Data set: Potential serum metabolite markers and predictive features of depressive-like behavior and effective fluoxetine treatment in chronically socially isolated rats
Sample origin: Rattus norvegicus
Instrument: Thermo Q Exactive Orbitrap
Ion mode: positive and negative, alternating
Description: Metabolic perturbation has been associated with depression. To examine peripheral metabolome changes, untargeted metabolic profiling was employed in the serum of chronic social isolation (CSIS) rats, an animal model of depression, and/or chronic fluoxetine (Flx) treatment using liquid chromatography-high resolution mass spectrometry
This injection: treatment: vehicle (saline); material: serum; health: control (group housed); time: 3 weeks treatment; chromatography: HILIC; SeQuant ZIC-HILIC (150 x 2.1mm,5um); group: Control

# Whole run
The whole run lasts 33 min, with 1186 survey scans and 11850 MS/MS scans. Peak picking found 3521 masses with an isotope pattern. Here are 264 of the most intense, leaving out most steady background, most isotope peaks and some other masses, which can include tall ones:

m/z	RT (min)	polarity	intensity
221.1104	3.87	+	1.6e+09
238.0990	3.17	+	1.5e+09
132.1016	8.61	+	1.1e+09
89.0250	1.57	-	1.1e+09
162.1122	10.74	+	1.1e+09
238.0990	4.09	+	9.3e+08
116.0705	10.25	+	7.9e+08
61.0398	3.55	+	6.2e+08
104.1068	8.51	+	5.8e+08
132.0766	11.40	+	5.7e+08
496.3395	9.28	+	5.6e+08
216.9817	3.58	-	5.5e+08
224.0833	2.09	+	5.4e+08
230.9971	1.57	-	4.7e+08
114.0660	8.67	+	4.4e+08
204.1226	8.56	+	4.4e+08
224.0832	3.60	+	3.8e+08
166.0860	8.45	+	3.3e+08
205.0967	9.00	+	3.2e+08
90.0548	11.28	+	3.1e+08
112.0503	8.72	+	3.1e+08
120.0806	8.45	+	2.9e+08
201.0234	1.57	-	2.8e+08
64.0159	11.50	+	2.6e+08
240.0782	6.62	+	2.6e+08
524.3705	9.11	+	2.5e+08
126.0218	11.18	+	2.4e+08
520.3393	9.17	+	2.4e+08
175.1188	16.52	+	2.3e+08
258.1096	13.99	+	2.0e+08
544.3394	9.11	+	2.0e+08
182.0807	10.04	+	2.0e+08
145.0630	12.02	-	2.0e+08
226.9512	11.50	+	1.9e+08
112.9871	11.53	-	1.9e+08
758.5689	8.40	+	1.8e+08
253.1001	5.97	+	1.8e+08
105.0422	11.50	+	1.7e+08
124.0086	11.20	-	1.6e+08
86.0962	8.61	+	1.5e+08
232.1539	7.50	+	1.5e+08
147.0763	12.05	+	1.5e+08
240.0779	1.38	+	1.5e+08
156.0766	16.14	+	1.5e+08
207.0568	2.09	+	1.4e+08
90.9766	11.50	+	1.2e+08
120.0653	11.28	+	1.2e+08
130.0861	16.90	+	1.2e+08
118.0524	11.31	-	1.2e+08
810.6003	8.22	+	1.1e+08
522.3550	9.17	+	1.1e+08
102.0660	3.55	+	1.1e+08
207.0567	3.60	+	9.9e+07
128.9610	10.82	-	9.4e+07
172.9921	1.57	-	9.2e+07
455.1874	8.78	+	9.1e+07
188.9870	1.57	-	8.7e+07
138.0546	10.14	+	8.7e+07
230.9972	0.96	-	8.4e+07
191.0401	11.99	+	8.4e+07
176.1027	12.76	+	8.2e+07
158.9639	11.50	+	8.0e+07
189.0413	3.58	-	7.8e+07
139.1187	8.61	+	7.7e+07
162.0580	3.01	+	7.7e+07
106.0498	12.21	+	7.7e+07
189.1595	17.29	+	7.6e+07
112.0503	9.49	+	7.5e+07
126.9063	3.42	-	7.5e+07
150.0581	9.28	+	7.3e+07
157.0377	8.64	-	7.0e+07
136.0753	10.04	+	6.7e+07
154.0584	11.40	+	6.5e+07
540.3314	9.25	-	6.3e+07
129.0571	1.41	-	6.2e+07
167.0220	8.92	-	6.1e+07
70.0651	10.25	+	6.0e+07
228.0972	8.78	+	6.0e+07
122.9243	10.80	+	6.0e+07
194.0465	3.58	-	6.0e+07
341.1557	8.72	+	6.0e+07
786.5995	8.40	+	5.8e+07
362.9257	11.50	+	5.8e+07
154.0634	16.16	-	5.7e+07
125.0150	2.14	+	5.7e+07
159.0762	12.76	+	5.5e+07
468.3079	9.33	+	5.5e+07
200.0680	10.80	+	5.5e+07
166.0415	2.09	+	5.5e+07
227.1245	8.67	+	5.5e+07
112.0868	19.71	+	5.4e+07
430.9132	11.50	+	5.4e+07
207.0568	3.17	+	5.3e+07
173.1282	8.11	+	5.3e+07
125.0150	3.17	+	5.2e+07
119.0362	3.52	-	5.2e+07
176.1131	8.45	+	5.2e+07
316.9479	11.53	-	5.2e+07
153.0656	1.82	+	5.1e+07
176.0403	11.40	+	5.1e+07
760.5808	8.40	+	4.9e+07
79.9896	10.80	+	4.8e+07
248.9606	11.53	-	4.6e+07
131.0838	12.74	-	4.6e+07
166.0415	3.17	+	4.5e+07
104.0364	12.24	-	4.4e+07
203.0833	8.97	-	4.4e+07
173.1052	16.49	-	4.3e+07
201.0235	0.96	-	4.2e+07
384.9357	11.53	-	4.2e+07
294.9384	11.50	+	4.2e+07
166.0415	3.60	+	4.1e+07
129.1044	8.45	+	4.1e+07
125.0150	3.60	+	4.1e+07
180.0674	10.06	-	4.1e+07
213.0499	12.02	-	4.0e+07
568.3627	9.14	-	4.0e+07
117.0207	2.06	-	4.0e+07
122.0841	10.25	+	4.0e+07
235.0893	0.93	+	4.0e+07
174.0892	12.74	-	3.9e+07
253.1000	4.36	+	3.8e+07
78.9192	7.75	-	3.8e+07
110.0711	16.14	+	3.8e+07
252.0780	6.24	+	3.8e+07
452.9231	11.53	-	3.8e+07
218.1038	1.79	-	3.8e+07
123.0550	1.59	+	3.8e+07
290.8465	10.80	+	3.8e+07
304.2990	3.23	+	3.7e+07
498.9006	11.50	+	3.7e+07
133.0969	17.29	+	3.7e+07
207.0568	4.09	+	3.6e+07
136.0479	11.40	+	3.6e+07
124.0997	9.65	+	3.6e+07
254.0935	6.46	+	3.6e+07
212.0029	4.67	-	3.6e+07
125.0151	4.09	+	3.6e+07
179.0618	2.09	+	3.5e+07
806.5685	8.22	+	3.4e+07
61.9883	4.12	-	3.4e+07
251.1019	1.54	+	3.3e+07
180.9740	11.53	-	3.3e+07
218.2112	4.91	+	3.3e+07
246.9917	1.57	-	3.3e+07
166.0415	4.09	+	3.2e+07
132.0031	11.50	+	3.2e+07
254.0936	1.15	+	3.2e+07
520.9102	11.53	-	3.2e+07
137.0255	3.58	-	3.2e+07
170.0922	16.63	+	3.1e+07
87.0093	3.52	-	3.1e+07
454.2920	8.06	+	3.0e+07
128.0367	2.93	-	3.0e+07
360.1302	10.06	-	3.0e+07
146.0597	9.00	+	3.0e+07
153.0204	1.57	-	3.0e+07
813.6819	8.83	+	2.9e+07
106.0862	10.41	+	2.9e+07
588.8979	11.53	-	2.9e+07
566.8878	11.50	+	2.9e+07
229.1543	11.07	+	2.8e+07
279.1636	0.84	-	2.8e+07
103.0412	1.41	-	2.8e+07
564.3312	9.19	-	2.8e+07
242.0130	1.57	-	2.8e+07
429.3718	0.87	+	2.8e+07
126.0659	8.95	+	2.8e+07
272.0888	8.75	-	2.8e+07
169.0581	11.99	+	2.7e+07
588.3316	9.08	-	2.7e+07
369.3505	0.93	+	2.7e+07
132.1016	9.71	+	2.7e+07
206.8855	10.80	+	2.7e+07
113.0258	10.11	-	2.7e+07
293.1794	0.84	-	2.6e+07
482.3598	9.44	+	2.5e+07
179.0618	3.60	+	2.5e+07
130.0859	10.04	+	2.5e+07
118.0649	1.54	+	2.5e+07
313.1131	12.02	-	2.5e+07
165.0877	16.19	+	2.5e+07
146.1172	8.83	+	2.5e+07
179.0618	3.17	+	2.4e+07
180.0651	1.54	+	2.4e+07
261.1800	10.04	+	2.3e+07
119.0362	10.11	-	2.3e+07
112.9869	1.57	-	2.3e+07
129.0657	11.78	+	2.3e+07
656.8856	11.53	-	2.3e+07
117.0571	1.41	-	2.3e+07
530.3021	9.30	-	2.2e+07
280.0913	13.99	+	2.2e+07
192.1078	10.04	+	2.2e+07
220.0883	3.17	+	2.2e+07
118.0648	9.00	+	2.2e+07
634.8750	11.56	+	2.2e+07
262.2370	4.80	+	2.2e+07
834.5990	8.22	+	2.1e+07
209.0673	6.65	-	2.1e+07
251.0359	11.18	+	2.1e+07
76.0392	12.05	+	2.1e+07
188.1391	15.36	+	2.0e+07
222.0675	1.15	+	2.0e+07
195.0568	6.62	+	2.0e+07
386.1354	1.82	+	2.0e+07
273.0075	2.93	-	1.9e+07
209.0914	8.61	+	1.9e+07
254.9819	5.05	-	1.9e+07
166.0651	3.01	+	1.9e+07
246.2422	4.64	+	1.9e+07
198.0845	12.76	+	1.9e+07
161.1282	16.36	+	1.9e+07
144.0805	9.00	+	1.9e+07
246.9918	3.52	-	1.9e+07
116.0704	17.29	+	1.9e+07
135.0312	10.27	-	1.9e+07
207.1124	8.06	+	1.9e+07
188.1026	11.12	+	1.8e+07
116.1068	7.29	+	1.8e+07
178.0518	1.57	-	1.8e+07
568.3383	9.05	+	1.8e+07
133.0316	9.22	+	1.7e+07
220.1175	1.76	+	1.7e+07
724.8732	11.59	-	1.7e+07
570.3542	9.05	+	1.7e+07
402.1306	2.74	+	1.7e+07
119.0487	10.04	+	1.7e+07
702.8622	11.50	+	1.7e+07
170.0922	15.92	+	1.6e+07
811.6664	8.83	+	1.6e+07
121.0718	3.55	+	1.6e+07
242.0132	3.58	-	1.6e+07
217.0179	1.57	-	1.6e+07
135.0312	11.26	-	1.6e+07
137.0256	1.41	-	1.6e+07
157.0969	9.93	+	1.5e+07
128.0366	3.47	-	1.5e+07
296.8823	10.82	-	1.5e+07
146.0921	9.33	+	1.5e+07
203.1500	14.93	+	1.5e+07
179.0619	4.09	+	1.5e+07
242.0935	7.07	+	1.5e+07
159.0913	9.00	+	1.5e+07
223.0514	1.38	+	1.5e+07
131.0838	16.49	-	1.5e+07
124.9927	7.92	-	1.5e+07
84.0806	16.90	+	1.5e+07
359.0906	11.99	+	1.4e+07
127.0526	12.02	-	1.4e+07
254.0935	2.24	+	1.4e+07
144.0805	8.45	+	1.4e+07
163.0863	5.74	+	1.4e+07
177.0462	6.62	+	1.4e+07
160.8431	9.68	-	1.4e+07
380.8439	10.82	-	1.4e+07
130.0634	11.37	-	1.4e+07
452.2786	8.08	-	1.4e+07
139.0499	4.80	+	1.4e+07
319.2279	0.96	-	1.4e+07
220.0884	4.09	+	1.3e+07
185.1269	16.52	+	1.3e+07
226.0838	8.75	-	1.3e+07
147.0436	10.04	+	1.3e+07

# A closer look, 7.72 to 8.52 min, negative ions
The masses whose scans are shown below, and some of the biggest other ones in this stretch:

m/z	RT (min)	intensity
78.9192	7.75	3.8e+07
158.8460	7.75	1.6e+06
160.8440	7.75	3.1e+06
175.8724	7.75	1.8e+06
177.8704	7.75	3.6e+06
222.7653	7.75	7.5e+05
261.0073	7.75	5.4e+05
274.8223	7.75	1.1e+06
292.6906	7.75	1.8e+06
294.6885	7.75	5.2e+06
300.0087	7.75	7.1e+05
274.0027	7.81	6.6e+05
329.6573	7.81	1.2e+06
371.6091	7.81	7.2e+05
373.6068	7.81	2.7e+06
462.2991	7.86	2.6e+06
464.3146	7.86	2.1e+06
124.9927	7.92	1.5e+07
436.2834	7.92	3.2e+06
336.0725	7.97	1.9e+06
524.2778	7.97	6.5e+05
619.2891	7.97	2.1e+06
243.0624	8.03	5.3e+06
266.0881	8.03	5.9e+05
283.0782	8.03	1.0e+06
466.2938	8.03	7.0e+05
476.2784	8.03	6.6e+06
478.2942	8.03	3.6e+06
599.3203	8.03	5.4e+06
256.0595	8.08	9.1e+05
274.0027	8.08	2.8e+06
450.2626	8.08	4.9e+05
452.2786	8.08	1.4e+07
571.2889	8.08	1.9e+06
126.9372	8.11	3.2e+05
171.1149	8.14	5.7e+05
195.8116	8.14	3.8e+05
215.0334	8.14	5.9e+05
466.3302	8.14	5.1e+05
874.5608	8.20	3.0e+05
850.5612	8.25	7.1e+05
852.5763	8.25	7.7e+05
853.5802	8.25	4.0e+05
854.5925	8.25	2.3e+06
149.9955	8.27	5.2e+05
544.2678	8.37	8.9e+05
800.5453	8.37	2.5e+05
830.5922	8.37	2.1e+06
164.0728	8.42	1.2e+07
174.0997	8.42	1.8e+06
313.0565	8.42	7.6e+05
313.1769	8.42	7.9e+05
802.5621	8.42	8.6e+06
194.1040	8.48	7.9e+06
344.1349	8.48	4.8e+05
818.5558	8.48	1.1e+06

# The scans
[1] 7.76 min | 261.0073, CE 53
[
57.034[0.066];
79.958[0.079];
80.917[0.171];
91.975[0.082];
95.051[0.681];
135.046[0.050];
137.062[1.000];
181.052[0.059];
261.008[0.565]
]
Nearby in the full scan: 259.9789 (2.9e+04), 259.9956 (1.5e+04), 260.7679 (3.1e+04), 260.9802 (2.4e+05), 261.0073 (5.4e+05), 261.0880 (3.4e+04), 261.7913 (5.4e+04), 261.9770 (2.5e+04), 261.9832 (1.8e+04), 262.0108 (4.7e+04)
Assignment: C9H9O7S-; most likely C9H10O7S as [M-H]-. No structure assigned.
Peak formulas, by exact mass: 261.008: precursor; 181.052: C9H9O4- loss of SO3; 137.062: C8H9O2-; 135.046: C8H7O2-; 95.051: C6H7O-; 57.034: C3H5O-
Candidates for C9H10O7S [M-H]-, with the chance of each: 17% 3-(3-hydroxy-5-sulfooxyphenyl)propanoic acid, O=C(O)CCc1cc(O)cc(OS(=O)(=O)O)c1; 83% none of these

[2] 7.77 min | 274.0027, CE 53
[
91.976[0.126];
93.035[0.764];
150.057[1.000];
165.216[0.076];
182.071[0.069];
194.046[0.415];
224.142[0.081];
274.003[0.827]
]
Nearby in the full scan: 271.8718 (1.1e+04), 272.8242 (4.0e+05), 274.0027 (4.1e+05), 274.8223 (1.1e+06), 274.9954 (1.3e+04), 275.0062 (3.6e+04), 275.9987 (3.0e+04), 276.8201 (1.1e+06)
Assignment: C9H8NO7S-; most likely C9H9NO7S as [M-H]-. No structure assigned. Class: Carboxylic acids and derivatives.
Peak formulas, by exact mass: 274.003: precursor; 194.046: C9H8NO4- loss of SO3; 150.057: C8H8NO2-; 93.035: C6H5O-
Candidates for C9H9NO7S [M-H]-, with the chance of each: 26% 4-Hydroxyhippuric acid sulfate, O=C(O)CNC(=O)c1cccc(OS(=O)(=O)O)c1; 74% none of these

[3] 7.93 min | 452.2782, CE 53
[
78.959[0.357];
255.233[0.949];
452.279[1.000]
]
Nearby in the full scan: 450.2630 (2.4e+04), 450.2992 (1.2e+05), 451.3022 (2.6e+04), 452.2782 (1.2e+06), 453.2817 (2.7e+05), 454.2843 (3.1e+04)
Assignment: A weak lead: LPE 16:0, C21H44NO7P, [M-H]-.
Peak formulas, by exact mass: 452.279: precursor; 255.233: C16H31O2-; 78.959: O3P-

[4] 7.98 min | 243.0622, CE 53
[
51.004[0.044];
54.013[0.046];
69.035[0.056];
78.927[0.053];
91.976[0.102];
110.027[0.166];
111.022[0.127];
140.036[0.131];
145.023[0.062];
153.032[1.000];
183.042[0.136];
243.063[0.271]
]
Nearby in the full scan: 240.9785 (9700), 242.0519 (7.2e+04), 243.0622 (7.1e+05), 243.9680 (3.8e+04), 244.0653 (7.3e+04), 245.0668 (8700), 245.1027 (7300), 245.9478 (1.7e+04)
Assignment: Composition C9H11N2O6-; not identified further. Class: Nucleoside and nucleotide analogues.
Peak formulas, by exact mass: 243.063: precursor; 183.042: C7H7N2O4- loss of C2H4O2; 153.032: C6H5N2O3- loss of C3H6O3; 140.036: C6H6NO3-; 69.035: C4H5O-

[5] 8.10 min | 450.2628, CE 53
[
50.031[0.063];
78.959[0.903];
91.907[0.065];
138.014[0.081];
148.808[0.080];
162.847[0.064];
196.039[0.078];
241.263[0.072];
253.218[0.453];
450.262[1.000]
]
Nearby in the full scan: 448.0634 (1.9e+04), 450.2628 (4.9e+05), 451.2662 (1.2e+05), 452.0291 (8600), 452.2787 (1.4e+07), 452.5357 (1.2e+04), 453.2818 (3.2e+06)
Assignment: [M-H]- of LPE 16:1, C21H42NO7P (rule-based lipid annotation). Double-bond position and branching are not determined.
Peak formulas, by exact mass: 450.262: precursor; 253.218: C16H29O2-; 196.039: C5H11NO5P-; 78.959: O3P-

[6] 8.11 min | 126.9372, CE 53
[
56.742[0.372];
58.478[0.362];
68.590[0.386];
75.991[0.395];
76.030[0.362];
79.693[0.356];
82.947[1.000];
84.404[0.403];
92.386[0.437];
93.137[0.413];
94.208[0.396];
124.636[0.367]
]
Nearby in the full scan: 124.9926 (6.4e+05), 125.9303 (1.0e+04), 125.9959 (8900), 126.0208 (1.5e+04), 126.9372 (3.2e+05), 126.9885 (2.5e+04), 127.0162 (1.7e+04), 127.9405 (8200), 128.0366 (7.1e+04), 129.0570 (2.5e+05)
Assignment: Reads as inorganic or metal-containing ion. A better scan would help confirm this.

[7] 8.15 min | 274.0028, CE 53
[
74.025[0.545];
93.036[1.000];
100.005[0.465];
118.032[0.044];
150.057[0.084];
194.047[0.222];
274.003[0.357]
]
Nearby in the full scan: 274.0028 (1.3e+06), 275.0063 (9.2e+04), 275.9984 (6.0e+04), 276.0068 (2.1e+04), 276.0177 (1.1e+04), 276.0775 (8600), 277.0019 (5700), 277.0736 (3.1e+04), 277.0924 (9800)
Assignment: Neutral formula C9H9NO7S ([M-H]-); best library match 4-Hydroxyhippuric acid sulfate, SMILES O=C(O)CNC(=O)c1ccc(OS(=O)(=O)O)cc1.
Peak formulas, by exact mass: 274.003: precursor; 194.047: C9H8NO4- from *Oc1ccc(C(=O)NCC(=O)O)cc1; 150.057: C8H8NO2-; 100.005: C3H2NO3-; 93.036: C6H5O-; 74.025: C2H4NO2- glycinate

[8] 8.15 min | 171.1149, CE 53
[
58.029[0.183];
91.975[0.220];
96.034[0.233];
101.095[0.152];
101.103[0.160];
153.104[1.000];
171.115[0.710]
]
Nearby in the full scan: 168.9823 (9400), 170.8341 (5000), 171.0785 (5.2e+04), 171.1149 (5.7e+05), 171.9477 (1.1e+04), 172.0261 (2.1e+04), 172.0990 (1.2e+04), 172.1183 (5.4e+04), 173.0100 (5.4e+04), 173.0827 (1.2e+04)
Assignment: Neutral losses: H2O to 153.104.

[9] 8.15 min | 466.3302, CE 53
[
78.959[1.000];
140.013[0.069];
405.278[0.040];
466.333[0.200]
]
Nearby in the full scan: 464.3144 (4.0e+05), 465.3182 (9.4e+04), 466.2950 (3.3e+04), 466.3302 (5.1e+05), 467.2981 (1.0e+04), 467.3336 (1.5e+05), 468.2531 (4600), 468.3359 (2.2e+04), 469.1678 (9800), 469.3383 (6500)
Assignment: A weak lead: LPE O-18:0, C23H50NO6P, [M-H]-.
Peak formulas, by exact mass: 466.333: precursor; 405.278: C21H42O5P- loss of C2H7NO; 140.013: C2H7NO4P-; 78.959: O3P-

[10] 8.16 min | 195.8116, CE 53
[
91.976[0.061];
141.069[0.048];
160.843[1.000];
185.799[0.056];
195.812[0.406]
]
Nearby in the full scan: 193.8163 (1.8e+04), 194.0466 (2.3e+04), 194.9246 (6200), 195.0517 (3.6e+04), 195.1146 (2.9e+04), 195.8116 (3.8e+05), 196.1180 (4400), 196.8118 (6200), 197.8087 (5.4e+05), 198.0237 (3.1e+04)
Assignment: Reads as inorganic or metal-containing ion.

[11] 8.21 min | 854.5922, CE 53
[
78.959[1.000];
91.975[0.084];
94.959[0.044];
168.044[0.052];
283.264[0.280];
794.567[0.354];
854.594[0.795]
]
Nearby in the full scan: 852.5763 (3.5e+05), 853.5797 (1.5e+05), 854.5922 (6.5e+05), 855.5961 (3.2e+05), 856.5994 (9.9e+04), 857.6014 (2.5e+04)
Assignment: Ion formula probably C47H85NO10P-.
Peak formulas, by exact mass: 854.594: precursor; 283.264: C18H35O2-; 168.044: C4H11NO4P-; 78.959: O3P-

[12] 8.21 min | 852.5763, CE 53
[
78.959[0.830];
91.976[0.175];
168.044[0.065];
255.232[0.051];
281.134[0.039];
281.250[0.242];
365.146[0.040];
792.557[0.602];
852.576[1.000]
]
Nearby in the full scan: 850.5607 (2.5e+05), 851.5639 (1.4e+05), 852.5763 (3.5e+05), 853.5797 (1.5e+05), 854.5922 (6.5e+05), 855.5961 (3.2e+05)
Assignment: Probably PC 38:5, C46H82NO8P, as [M+HCOO]-.
Peak formulas, by exact mass: 852.576: precursor; 792.557: C45H79NO8P- loss of C2H4O2; 281.250: C18H33O2-; 281.134: C22H17-; 168.044: C4H11NO4P-; 78.959: O3P-

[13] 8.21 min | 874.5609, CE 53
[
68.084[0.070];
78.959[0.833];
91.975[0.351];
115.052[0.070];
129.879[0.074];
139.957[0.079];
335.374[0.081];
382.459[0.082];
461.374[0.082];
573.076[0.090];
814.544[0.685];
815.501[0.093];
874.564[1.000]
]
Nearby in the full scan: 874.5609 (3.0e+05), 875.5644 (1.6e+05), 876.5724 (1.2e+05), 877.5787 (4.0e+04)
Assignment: Comes out with scan 12, and together they fit one molecule, C46H82NO8P, as [M+HCOO]- there and [M-H+HCOONa]- here. From this scan alone: Neutral losses: C2H4O2 to 814.544.

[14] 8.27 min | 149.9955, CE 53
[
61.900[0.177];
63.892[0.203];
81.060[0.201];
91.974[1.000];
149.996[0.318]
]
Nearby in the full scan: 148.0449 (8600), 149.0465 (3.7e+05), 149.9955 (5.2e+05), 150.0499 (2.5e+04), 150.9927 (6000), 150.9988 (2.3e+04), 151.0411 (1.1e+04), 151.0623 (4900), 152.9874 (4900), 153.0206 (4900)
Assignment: Reads as inorganic or metal-containing ion.

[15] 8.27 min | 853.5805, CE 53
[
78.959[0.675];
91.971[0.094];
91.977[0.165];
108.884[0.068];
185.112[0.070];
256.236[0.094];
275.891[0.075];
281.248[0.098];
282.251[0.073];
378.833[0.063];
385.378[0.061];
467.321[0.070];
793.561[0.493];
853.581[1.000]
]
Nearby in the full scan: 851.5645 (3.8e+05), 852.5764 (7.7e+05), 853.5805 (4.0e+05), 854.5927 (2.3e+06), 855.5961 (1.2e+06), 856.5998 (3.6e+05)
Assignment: Ion formula probably C47H83NO10P-. The selected precursor is its M+1 isotope peak.

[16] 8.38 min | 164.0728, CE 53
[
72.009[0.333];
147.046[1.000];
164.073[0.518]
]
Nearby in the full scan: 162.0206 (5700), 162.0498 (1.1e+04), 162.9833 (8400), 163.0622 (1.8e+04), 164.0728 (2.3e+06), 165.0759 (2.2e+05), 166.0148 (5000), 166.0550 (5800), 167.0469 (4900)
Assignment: C9H10NO2-; most likely C9H11NO2 as [M-H]-. No structure assigned.
Peak formulas, by exact mass: 164.073: precursor; 147.046: C9H7O2- loss of NH3; 72.009: C2H2NO2- loss of C7H8
Candidates for C9H11NO2 [M-H]-, with the chance of each: 14% Phenylalanine, NC(Cc1ccccc1)C(=O)O; 86% none of these

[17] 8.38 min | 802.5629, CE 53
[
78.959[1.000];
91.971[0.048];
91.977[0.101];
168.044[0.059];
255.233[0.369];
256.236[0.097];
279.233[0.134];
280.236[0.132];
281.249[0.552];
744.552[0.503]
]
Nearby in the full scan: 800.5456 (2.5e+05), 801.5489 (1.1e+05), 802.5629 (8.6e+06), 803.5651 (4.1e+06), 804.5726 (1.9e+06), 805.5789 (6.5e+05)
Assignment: C43H81NO10P-; most likely C42H80NO8P as [M+HCOO]-. No structure assigned. Class: Glycerophospholipids.
Peak formulas, by exact mass: 281.249: C18H33O2-; 255.233: C16H31O2-; 168.044: C4H11NO4P-; 78.959: O3P-

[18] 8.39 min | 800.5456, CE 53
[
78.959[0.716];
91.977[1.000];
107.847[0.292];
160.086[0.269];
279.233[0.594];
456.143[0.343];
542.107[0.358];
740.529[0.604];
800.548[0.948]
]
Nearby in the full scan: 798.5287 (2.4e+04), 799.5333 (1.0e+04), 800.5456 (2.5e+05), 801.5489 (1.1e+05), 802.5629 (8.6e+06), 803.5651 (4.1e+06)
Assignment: Ion formula probably C43H79NO10P-. A better scan would help confirm this.

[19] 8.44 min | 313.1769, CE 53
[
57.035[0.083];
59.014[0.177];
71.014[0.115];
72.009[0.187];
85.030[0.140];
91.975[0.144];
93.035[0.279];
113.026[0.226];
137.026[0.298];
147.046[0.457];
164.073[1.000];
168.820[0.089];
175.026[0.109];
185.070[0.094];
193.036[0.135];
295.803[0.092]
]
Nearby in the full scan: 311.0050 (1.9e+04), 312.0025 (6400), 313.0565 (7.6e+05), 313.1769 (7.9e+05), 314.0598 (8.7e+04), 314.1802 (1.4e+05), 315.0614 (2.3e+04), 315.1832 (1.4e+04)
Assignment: No annotation.

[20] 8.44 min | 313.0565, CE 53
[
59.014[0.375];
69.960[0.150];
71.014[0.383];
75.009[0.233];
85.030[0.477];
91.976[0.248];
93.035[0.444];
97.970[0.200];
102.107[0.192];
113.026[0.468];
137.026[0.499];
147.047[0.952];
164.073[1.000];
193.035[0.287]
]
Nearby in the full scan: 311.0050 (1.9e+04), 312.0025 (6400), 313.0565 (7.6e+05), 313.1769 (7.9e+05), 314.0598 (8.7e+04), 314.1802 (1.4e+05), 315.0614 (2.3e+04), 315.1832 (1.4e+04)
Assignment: Ion formula probably C13H13O9-. The spectrum may be mixed.
Peak formulas, by exact mass: 193.035: C6H9O7-; 137.026: C7H5O3-; 113.026: C5H5O3-; 93.035: C6H5O-; 85.030: C4H5O2-; 75.009: C2H3O3-; 71.014: C3H3O2-; 59.014: C2H3O2-
Candidates for C13H14O9 [M-H]-, with the chance of each: 18% O=C(OC1OC(C(=O)O)C(O)C(O)C1O)c1ccc(O)cc1; 8% 1-Salicylate glucuronide, O=C(O)c1ccccc1OC1OC(C(=O)O)C(O)C(O)C1O; 4% Salicylacyl glucuronide, O=C(OC1OC(C(=O)O)C(O)C(O)C1O)c1ccccc1O; 4% O=C(O)c1ccc(OC2OC(C(=O)O)C(O)C(O)C2O)cc1; 66% none of these

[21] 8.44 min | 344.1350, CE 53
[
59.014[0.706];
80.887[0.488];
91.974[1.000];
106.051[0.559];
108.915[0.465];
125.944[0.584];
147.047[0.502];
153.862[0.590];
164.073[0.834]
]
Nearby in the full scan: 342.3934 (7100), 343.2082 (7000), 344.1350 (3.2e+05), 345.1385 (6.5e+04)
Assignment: Ion formula probably C15H22NO8-. A better scan would help confirm this.

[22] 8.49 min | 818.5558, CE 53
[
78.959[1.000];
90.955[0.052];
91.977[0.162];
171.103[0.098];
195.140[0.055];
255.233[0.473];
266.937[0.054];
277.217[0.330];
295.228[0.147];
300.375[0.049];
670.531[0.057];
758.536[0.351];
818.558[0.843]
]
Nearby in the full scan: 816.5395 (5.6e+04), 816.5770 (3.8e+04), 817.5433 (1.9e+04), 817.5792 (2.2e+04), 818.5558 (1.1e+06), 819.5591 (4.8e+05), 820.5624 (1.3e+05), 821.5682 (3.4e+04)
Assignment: A weak lead: PC 34:2;O, C42H80NO9P, [M+HCOO]-.
Peak formulas, by exact mass: 818.558: precursor; 758.536: C41H77NO9P- loss of C2H4O2; 295.228: C18H31O3-; 255.233: C16H31O2-; 195.140: C12H19O2-; 171.103: C9H15O3-; 78.959: O3P-

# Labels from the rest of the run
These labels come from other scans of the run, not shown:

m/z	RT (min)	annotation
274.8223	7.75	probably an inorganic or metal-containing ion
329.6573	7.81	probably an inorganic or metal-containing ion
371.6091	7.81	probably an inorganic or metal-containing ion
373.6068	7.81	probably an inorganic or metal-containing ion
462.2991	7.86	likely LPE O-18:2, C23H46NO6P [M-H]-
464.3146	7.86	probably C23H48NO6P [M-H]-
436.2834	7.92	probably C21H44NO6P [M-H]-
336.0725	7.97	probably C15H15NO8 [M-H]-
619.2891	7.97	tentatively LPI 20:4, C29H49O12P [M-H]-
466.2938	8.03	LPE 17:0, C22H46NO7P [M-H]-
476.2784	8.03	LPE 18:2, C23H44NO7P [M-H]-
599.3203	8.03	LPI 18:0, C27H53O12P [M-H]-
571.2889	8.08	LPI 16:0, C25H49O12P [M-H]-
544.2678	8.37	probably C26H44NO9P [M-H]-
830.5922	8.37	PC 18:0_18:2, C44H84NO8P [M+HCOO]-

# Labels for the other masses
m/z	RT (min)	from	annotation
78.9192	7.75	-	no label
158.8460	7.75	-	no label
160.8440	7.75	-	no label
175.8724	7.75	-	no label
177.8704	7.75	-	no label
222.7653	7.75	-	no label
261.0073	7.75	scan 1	probably C9H10O7S [M-H]-
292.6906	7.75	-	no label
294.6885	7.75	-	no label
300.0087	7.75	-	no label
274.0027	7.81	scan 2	probably C9H9NO7S [M-H]-
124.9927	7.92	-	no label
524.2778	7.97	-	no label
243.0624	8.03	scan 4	C9H11N2O6-
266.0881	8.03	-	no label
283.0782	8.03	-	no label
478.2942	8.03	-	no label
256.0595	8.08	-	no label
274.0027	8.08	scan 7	putatively 4-Hydroxyhippuric acid sulfate, C9H9NO7S [M-H]-
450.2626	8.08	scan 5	LPE 16:1, C21H42NO7P [M-H]-
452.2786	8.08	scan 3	tentatively LPE 16:0, C21H44NO7P [M-H]-
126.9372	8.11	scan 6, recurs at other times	probably an inorganic or metal-containing ion (perhaps background, or a peak's tail)
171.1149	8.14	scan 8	no label
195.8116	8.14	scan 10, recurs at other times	probably an inorganic or metal-containing ion (perhaps background, or a peak's tail)
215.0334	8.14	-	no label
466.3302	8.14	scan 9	tentatively LPE O-18:0, C23H50NO6P [M-H]-
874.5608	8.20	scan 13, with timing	probably [M-H+HCOONa]- of the molecule that gives 852.5763 (likely PC 38:5)
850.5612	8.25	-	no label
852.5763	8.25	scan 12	likely PC 38:5, C46H82NO8P [M+HCOO]-
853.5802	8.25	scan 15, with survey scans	probably an isotope peak of 852.5763
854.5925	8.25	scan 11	tentatively C47H85NO10P-
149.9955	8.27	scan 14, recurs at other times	probably an inorganic or metal-containing ion (perhaps background, or a peak's tail)
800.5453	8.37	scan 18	tentatively C43H79NO10P-
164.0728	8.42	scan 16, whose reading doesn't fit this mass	no label
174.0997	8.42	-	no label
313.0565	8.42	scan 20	tentatively C13H13O9- (the spectrum may be mixed)
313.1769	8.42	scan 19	no label
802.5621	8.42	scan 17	probably C42H80NO8P [M+HCOO]-
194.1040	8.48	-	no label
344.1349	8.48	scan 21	tentatively C15H22NO8-
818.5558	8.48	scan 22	tentatively PC 34:2;O, C42H80NO9P [M+HCOO]-

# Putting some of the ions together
- At 8.25 min, 2 masses probably come from one molecule, likely PC 38:5 (C46H82NO8P): 852.5763 [M+HCOO]- and 874.5608 [M-H+HCOONa]-.